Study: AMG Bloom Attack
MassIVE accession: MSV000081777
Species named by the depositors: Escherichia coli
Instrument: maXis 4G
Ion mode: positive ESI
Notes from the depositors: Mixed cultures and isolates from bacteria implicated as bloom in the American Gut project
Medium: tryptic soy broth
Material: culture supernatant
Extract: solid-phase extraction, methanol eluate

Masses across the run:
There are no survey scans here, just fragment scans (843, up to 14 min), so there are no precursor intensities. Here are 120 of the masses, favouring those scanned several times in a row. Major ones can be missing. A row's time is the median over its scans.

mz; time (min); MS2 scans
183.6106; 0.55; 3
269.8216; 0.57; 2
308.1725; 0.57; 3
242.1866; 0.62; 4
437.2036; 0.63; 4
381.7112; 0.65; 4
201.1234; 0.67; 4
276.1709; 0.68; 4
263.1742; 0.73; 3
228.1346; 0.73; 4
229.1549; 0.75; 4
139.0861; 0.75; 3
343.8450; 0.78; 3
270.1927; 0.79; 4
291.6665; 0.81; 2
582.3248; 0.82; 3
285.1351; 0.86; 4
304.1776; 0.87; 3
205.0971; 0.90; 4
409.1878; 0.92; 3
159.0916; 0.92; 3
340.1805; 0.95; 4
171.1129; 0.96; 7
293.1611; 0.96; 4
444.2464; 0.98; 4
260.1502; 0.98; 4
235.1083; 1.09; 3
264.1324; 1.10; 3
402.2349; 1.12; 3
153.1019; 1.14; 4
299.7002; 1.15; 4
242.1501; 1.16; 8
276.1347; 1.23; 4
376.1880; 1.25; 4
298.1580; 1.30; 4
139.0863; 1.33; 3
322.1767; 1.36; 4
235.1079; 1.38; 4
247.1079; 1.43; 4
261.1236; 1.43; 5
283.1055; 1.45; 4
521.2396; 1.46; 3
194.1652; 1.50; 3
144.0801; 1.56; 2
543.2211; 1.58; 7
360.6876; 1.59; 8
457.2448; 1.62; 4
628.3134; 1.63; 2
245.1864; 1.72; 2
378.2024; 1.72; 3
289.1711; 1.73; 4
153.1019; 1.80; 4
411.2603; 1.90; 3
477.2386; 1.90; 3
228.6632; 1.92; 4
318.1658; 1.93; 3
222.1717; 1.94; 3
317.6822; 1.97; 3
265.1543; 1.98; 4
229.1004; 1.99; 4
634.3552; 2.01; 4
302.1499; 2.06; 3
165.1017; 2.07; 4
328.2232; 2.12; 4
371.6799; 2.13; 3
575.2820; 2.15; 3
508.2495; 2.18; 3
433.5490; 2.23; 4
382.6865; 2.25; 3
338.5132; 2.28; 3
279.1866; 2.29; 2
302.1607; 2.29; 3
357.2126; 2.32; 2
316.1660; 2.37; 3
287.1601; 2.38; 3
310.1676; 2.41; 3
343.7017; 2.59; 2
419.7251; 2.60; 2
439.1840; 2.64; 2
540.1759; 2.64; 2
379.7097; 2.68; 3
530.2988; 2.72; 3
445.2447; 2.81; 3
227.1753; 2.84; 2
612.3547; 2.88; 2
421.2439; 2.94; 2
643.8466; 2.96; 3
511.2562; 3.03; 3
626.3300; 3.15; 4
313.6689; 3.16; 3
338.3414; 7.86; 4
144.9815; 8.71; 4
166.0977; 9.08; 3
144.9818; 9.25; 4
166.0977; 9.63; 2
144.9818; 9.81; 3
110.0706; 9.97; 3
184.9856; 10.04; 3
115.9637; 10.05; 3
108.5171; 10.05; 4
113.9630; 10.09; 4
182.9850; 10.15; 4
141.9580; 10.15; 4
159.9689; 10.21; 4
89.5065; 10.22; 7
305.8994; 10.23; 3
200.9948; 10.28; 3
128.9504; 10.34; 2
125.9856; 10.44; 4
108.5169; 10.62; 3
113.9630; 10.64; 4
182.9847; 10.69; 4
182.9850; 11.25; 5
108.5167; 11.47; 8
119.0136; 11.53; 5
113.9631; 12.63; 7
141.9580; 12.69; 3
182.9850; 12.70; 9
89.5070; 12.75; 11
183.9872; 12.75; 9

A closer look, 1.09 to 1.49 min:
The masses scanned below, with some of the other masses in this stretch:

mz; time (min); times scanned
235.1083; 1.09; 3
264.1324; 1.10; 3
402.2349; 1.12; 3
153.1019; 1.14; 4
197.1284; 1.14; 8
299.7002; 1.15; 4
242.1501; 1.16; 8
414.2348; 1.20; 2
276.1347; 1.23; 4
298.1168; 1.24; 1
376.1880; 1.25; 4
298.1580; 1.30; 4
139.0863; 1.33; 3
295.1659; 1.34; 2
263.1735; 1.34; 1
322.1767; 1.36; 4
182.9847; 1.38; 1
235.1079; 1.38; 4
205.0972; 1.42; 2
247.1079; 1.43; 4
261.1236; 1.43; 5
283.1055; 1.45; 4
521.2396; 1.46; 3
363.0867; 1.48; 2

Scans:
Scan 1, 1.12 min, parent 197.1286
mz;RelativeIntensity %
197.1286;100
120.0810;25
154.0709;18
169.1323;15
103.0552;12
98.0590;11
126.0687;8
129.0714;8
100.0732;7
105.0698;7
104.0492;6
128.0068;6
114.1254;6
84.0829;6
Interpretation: Tentative composition C10H17N2O2+. Confidence 0.65.
Peaks:
197.1286 precursor
169.1323 C9H17N2O+ (loss of CO)
120.0810 C8H10N+ (loss of C2H7NO2)
105.0698 C8H9+ (loss of C2H8N2O2)
104.0492 C7H6N+
103.0552 C8H7+
98.0590 C5H8NO+ (loss of C5H9NO)

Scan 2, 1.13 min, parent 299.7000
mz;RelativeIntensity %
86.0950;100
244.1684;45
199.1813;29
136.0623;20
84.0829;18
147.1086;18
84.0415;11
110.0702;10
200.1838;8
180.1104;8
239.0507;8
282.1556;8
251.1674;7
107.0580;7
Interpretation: Low-mass fragments fit 86.0950 C5H12N+.

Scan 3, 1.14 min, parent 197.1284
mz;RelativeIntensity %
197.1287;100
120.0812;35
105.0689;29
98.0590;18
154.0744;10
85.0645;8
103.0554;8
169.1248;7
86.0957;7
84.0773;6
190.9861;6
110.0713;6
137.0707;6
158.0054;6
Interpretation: Ion C10H17N2O2+, likely [M+H]+ of C10H16N2O2; structure open. Confidence 0.77.
Peaks:
197.1287 precursor
137.0707 C7H9N2O+ (loss of C3H8O)
120.0812 C8H10N+ (loss of C2H7NO2)
105.0689 C8H9+ (loss of C2H8N2O2)
103.0554 C8H7+
98.0590 C5H8NO+ (loss of C5H9NO)
86.0957 C5H12N+
85.0645 C5H9O+

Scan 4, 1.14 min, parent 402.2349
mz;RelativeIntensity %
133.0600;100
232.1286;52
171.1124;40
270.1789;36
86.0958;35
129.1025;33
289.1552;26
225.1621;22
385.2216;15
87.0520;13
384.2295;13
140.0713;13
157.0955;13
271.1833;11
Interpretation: Ion C17H32N5O6+, likely [M+H]+ of C17H31N5O6; structure open. A better scan would help confirm this. Confidence 0.75.
Peaks:
289.1552 C16H21N2O3+
232.1286 C9H18N3O4+
171.1124 C8H15N2O2+
140.0713 C7H10NO2+
133.0600 C4H9N2O3+
129.1025 C6H13N2O+
86.0958 C5H12N+

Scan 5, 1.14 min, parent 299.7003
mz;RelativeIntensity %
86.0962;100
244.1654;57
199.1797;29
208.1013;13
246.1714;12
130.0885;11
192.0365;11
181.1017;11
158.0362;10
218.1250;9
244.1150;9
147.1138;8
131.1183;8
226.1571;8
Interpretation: Low-mass fragments fit 86.0962 C5H12N+.

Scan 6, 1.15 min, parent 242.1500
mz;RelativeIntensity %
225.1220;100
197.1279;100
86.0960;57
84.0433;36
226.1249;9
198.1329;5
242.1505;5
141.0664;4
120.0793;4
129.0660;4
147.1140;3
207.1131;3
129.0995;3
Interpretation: [M+H]+ of C11H19N3O3; a weak lead is CC(C)CC1NC(=O)C(CCC(N)=O)NC1=O or something close to it. Confidence 0.62. Likely class: Carboxylic acids and derivatives.
Peaks:
242.1505 precursor
225.1220 C11H17N2O3+ (loss of NH3)
197.1279 C10H17N2O2+ (loss of CH3NO)
141.0664 C6H9N2O2+
86.0960 C5H12N+
84.0433 C4H6NO+

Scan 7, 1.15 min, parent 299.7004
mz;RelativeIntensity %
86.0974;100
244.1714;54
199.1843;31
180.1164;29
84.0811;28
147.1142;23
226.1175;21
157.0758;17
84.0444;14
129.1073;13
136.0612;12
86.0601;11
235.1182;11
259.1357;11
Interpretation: Low-mass fragments fit 86.0974 C5H12N+, 86.0601 C4H8NO+, 84.0811 C5H10N+, 84.0444 C4H6NO+.

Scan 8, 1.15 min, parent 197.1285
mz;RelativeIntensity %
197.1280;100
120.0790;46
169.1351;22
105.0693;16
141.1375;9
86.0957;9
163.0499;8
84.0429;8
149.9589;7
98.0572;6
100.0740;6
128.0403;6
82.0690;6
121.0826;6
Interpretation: Ion C10H17N2O2+, likely [M+H]+ of C10H16N2O2; structure open. Confidence 0.74.
Peaks:
197.1280 precursor
141.1375 C8H17N2+ (loss of C2O2)
120.0790 C8H10N+ (loss of C2H7NO2)
105.0693 C8H9+ (loss of C2H8N2O2)
100.0740 C5H10NO+ (loss of C5H7NO)
86.0957 C5H12N+
84.0429 C4H6NO+

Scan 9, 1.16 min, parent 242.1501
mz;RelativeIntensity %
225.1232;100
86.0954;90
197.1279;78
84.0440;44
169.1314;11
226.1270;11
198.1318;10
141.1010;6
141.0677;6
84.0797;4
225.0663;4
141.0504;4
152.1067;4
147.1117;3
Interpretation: [M+H]+ of C11H19N3O3; a weak lead is CC(C)CC1NC(=O)C(CCC(N)=O)NC1=O or something close to it. Confidence 0.51. Likely class: Carboxylic acids and derivatives.
Peaks:
225.1232 C11H17N2O3+ (loss of NH3)
197.1279 C10H17N2O2+ (loss of CH3NO)
169.1314 C9H17N2O+ (loss of C2H3NO2)
141.1010 C7H13N2O+
86.0954 C5H12N+
84.0797 C5H10N+
84.0440 C4H6NO+

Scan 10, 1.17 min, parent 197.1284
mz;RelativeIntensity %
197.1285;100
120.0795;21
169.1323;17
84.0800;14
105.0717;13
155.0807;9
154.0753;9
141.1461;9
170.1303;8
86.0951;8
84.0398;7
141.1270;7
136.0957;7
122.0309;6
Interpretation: Tentative composition C10H17N2O2+.

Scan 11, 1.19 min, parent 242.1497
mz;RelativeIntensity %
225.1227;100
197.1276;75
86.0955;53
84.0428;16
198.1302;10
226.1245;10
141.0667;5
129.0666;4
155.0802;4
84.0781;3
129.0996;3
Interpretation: [M+H]+ of C11H19N3O3; a weak lead is CC(C)CC1NC(=O)C(CCC(N)=O)NC1=O or something close to it. Confidence 0.61. Likely class: Carboxylic acids and derivatives.
Peaks:
225.1227 C11H17N2O3+ (loss of NH3)
197.1276 C10H17N2O2+ (loss of CH3NO)
141.0667 C6H9N2O2+
129.0666 C5H9N2O2+
86.0955 C5H12N+
84.0428 C4H6NO+

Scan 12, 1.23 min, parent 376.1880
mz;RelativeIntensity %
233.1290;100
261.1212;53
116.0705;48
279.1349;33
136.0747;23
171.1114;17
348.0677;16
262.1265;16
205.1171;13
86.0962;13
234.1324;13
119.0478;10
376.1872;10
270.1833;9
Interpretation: [M+H]+ of C19H25N3O5; probably Pro-Tyr-Pro, O=C(NC(Cc1ccc(O)cc1)C(=O)N1CCCC1C(=O)O)C1CCCN1 or a near isomer. Confidence 0.71.
Peaks:
376.1872 precursor
279.1349 C14H19N2O4+ (loss of C5H7NO)
261.1212 C14H17N2O3+
233.1290 C13H17N2O2+
205.1171 C8H17N2O4+
171.1114 C8H15N2O2+
136.0747 C8H10NO+
119.0478 C8H7O+
116.0705 C5H10NO2+
86.0962 C5H12N+

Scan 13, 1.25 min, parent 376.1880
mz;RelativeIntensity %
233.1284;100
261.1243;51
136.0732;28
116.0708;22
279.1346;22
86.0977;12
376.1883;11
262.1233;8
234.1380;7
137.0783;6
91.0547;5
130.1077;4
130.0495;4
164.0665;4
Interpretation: [M+H]+ of C19H25N3O5; probably Pro-Tyr-Pro, O=C(NC(Cc1ccc(O)cc1)C(=O)N1CCCC1C(=O)O)C1CCCN1 or a near isomer. Confidence 0.71.
Peaks:
376.1883 precursor
279.1346 C14H19N2O4+ (loss of C5H7NO)
262.1233 C18H16NO+
261.1243 C14H17N2O3+
233.1284 C13H17N2O2+
130.0495 C5H8NO3+
116.0708 C5H10NO2+
91.0547 C7H7+
86.0977 C5H12N+

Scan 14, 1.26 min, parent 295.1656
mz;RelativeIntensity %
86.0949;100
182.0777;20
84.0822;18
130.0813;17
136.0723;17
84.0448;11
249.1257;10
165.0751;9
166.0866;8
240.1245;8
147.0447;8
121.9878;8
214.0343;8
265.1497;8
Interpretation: Ion C15H23N2O4+, likely [M+H]+ of C15H22N2O4; structure open. Confidence 0.90. Likely class: Carboxylic acids and derivatives.
Peaks:
166.0866 C9H12NO2+
147.0447 C9H7O2+
86.0949 C5H12N+
84.0822 C5H10N+
84.0448 C4H6NO+
Candidates for C15H22N2O4 [M+H]+, with the chance of each:
H-Leu-Tyr-OH, CC(C)CC(N)C(=O)NC(Cc1ccc(O)cc1)C(=O)O 0.17
Ile-Tyr, CCC(C)C(N)C(=O)NC(Cc1ccc(O)cc1)C(=O)O 0.11
not listed 0.72

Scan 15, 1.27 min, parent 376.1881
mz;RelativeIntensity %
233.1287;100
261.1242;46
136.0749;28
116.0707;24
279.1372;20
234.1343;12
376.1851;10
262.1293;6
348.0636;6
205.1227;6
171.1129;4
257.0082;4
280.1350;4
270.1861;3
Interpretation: [M+H]+ of C19H25N3O5; probably Pro-Tyr-Pro, O=C(NC(Cc1ccc(O)cc1)C(=O)N1CCCC1C(=O)O)C1CCCN1 or a near isomer. Confidence 0.72.
Peaks:
376.1851 precursor
261.1242 C14H17N2O3+
233.1287 C13H17N2O2+
205.1227 C13H17O2+
171.1129 C8H15N2O2+
136.0749 C8H10NO+
116.0707 C5H10NO2+

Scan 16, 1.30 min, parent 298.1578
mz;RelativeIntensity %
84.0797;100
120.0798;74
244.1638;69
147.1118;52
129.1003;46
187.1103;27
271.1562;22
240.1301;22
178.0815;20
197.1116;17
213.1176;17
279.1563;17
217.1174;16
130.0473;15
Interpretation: Low-mass fragments fit 84.0797 C5H10N+.

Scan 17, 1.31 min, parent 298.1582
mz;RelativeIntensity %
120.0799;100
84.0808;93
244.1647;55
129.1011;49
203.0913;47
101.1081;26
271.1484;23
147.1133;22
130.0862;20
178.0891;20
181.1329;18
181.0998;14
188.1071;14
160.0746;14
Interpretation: Mass differences fit HCN to 271.1484. Low-mass fragments fit 101.1081 C5H13N2+, 84.0808 C5H10N+.

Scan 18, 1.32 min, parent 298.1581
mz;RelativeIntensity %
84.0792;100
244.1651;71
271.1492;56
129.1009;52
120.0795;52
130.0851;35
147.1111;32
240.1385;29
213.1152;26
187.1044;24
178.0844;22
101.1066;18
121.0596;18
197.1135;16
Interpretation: Low-mass fragments fit 147.1111 C6H15N2O2+, 101.1066 C5H13N2+, 84.0792 C5H10N+.

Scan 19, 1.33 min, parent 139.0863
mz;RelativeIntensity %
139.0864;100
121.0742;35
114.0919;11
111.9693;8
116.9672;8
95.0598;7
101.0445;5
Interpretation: Ion C7H11N2O+, likely [M+H]+ of C7H10N2O; structure open. Confidence 0.88.
Peaks:
139.0864 precursor
121.0742 C7H9N2+ (loss of H2O)
95.0598 C5H7N2+ (loss of C2H4O)
Candidates for C7H10N2O [M+H]+, with the chance of each:
1-(4-amino-2-pyridinyl)ethanol, CC(O)c1cc(N)ccn1 0.20
1-(5-methylpyrimidin-4-yl)ethanol, Cc1cncnc1C(C)O 0.08
2-(pyridin-2-ylamino)ethanol, OCCNc1ccccn1 0.06
not listed 0.66

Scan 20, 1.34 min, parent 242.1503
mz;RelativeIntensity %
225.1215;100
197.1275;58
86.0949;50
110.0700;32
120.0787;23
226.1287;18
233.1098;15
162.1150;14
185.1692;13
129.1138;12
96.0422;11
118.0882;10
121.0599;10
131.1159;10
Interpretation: Tentative composition C11H20N3O3+. Confidence 0.67.
Peaks:
225.1215 C11H17N2O3+ (loss of NH3)
197.1275 C10H17N2O2+ (loss of CH3NO)
131.1159 C6H15N2O+
121.0599 C3H9N2O3+
110.0700 C5H8N3+
86.0949 C5H12N+

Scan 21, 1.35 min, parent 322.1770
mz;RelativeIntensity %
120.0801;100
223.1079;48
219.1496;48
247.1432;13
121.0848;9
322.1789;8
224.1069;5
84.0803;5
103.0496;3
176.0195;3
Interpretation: [M+H]+ of C16H23N3O4; probably Val-Phe-Gly, CC(C)C(N)C(=O)NC(Cc1ccccc1)C(=O)NCC(=O)O or a near isomer. Confidence 0.77. Likely class: Polypeptides.
Peaks:
322.1789 precursor
247.1432 C14H19N2O2+ (loss of C2H5NO2)
224.1069 C15H14NO+
223.1079 C11H15N2O3+ (loss of C5H9NO)
219.1496 C13H19N2O+
120.0801 C8H10N+
84.0803 C5H10N+

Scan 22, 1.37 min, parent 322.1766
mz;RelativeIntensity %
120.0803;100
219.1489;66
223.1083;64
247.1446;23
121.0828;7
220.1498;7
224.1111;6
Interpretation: [M+H]+ of C16H23N3O4; probably Val-Phe-Gly, CC(C)C(N)C(=O)NC(Cc1ccccc1)C(=O)NCC(=O)O or a near isomer. Confidence 0.79.
Peaks:
247.1446 C14H19N2O2+ (loss of C2H5NO2)
223.1083 C11H15N2O3+ (loss of C5H9NO)
219.1489 C13H19N2O+
120.0803 C8H10N+

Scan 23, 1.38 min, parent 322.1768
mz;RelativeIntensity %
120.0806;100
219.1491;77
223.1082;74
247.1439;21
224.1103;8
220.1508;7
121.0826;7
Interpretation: [M+H]+ of C16H23N3O4; probably Val-Phe-Gly, CC(C)C(N)C(=O)NC(Cc1ccccc1)C(=O)NCC(=O)O or a near isomer. Confidence 0.79. Likely class: Polypeptides.
Peaks:
247.1439 C14H19N2O2+ (loss of C2H5NO2)
223.1082 C11H15N2O3+ (loss of C5H9NO)
219.1491 C13H19N2O+
120.0806 C8H10N+

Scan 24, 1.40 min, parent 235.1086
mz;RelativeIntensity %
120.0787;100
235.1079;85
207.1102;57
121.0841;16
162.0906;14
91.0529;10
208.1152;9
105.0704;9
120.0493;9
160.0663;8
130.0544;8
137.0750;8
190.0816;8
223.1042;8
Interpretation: Tentative composition C12H15N2O3+.

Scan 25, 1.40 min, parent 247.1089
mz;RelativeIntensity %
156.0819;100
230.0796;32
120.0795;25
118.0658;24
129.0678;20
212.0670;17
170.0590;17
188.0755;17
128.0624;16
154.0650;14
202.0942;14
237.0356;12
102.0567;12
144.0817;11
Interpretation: Tentative composition C13H15N2O3+. Confidence 0.81.
Peaks:
230.0796 C13H12NO3+ (loss of NH3)
170.0590 C11H8NO+ (loss of C2H7NO2)
156.0819 C11H10N+ (loss of C2H5NO3)
154.0650 C11H8N+ (loss of C2H7NO3)
144.0817 C10H10N+
120.0795 C8H10N+
118.0658 C8H8N+

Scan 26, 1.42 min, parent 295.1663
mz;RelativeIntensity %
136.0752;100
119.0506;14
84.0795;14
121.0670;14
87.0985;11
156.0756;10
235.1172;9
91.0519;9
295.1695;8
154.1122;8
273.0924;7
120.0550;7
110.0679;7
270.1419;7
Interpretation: Ion C15H23N2O4+, likely [M+H]+ of C15H22N2O4; structure open. Confidence 0.84. Likely class: Carboxylic acids and derivatives.
Peaks:
136.0752 C8H10NO+
84.0795 C5H10N+

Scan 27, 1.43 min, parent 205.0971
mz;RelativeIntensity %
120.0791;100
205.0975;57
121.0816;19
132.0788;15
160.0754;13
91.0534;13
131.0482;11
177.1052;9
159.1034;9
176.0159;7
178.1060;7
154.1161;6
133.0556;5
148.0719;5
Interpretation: [M+H]+ of C11H12N2O2; a weak lead is O=C1CNC(=O)C(Cc2ccccc2)N1 or something close to it. Confidence 0.54. Likely class: Carboxylic acids and derivatives.
Peaks:
205.0975 precursor
160.0754 C10H10NO+ (loss of CH3NO)
132.0788 C9H10N+ (loss of C2H3NO2)
131.0482 C9H7O+ (loss of C2H6N2O)
120.0791 C8H10N+ (loss of C3H3NO2)
91.0534 C7H7+

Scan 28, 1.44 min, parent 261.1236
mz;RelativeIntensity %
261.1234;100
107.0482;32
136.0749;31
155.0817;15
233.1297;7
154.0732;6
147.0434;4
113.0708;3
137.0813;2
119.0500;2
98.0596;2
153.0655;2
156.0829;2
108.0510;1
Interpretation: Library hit: cyclo(tyrosyl-prolyl); C14H16N2O3; [M+H]+; Oc1ccc(CC2N=C(O)C3CCCN3C2=O)cc1. Belongs to Carboxylic acids and derivatives.
Peaks:
261.1234 precursor
233.1297 C13H17N2O2+ (loss of CO)
155.0817 C7H11N2O2+ (piece *C1N=C(O)C2CCCN2C1=O)
153.0655 C7H9N2O2+ (piece *C1N=C(O)C2CCCN2C1=O)
147.0434 C9H7O2+
136.0749 C8H10NO+ tyrosine immonium
119.0500 C8H7O+
113.0708 C5H9N2O+
107.0482 C7H7O+ hydroxybenzyl
98.0596 C5H8NO+

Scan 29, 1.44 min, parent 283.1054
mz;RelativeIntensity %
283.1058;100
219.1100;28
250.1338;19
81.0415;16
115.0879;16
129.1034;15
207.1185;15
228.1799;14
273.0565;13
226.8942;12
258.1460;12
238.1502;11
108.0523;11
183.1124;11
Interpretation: Appears at about the same time as scan 28, and together they fit one molecule, C14H16N2O3, as [M+H]+ there and [M+Na]+ here. That would make the ion C14H16N2NaO3+.

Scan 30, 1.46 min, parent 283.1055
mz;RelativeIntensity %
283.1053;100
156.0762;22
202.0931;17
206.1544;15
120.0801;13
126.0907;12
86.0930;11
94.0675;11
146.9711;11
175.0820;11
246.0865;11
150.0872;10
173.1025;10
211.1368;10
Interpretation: Elutes with scan 28, and the two masses fit one molecule, C14H16N2O3, as [M+H]+ there and [M+Na]+ here. That would make the ion C14H16N2NaO3+.

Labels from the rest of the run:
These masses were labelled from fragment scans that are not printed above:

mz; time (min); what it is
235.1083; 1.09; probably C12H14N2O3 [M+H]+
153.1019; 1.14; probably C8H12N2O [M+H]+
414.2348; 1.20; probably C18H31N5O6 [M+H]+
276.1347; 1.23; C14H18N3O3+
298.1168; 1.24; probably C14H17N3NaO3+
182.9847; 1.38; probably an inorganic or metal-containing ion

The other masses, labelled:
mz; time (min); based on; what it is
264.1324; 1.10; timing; probably [M+Na]+ of the molecule that gives 242.1501 (tentatively CC(C)CC1NC(=O)C(CCC(N)=O)NC1=O or an isomer)
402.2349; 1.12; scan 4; probably C17H31N5O6 [M+H]+
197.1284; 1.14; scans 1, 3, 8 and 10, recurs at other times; probably C10H16N2O2 [M+H]+ (perhaps background, or a peak's tail)
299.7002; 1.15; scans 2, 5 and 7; unknown
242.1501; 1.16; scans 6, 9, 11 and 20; tentatively CC(C)CC1NC(=O)C(CCC(N)=O)NC1=O or an isomer, C11H19N3O3 [M+H]+
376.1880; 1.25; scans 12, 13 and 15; likely Pro-Tyr-Pro or an isomer, C19H25N3O5 [M+H]+
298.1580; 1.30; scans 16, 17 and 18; unknown
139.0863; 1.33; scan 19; probably C7H10N2O [M+H]+
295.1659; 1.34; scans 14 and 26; probably C15H22N2O4 [M+H]+
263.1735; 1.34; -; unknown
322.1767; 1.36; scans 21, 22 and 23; likely Val-Phe-Gly or an isomer, C16H23N3O4 [M+H]+
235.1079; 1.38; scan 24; tentatively C12H15N2O3+
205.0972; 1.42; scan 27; tentatively O=C1CNC(=O)C(Cc2ccccc2)N1 or an isomer, C11H12N2O2 [M+H]+
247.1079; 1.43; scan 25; tentatively C13H15N2O3+
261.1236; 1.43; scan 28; putatively cyclo(tyrosyl-prolyl), C14H16N2O3 [M+H]+
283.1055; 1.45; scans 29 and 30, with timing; probably [M+Na]+ of the molecule that gives 261.1236 (putatively cyclo(tyrosyl-prolyl))
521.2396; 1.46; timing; probably [2M+H]+ of the molecule that gives 261.1236 (putatively cyclo(tyrosyl-prolyl))
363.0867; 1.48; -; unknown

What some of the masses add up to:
- At 1.16 min, 2 masses probably come from one molecule, tentatively CC(C)CC1NC(=O)C(CCC(N)=O)NC1=O or an isomer (C11H19N3O3): 242.1501 [M+H]+ and 264.1324 [M+Na]+.
- At 1.43 min, 3 masses probably come from one molecule, putatively cyclo(tyrosyl-prolyl) (C14H16N2O3): 261.1236 [M+H]+, 283.1055 [M+Na]+ and 521.2396 [2M+H]+.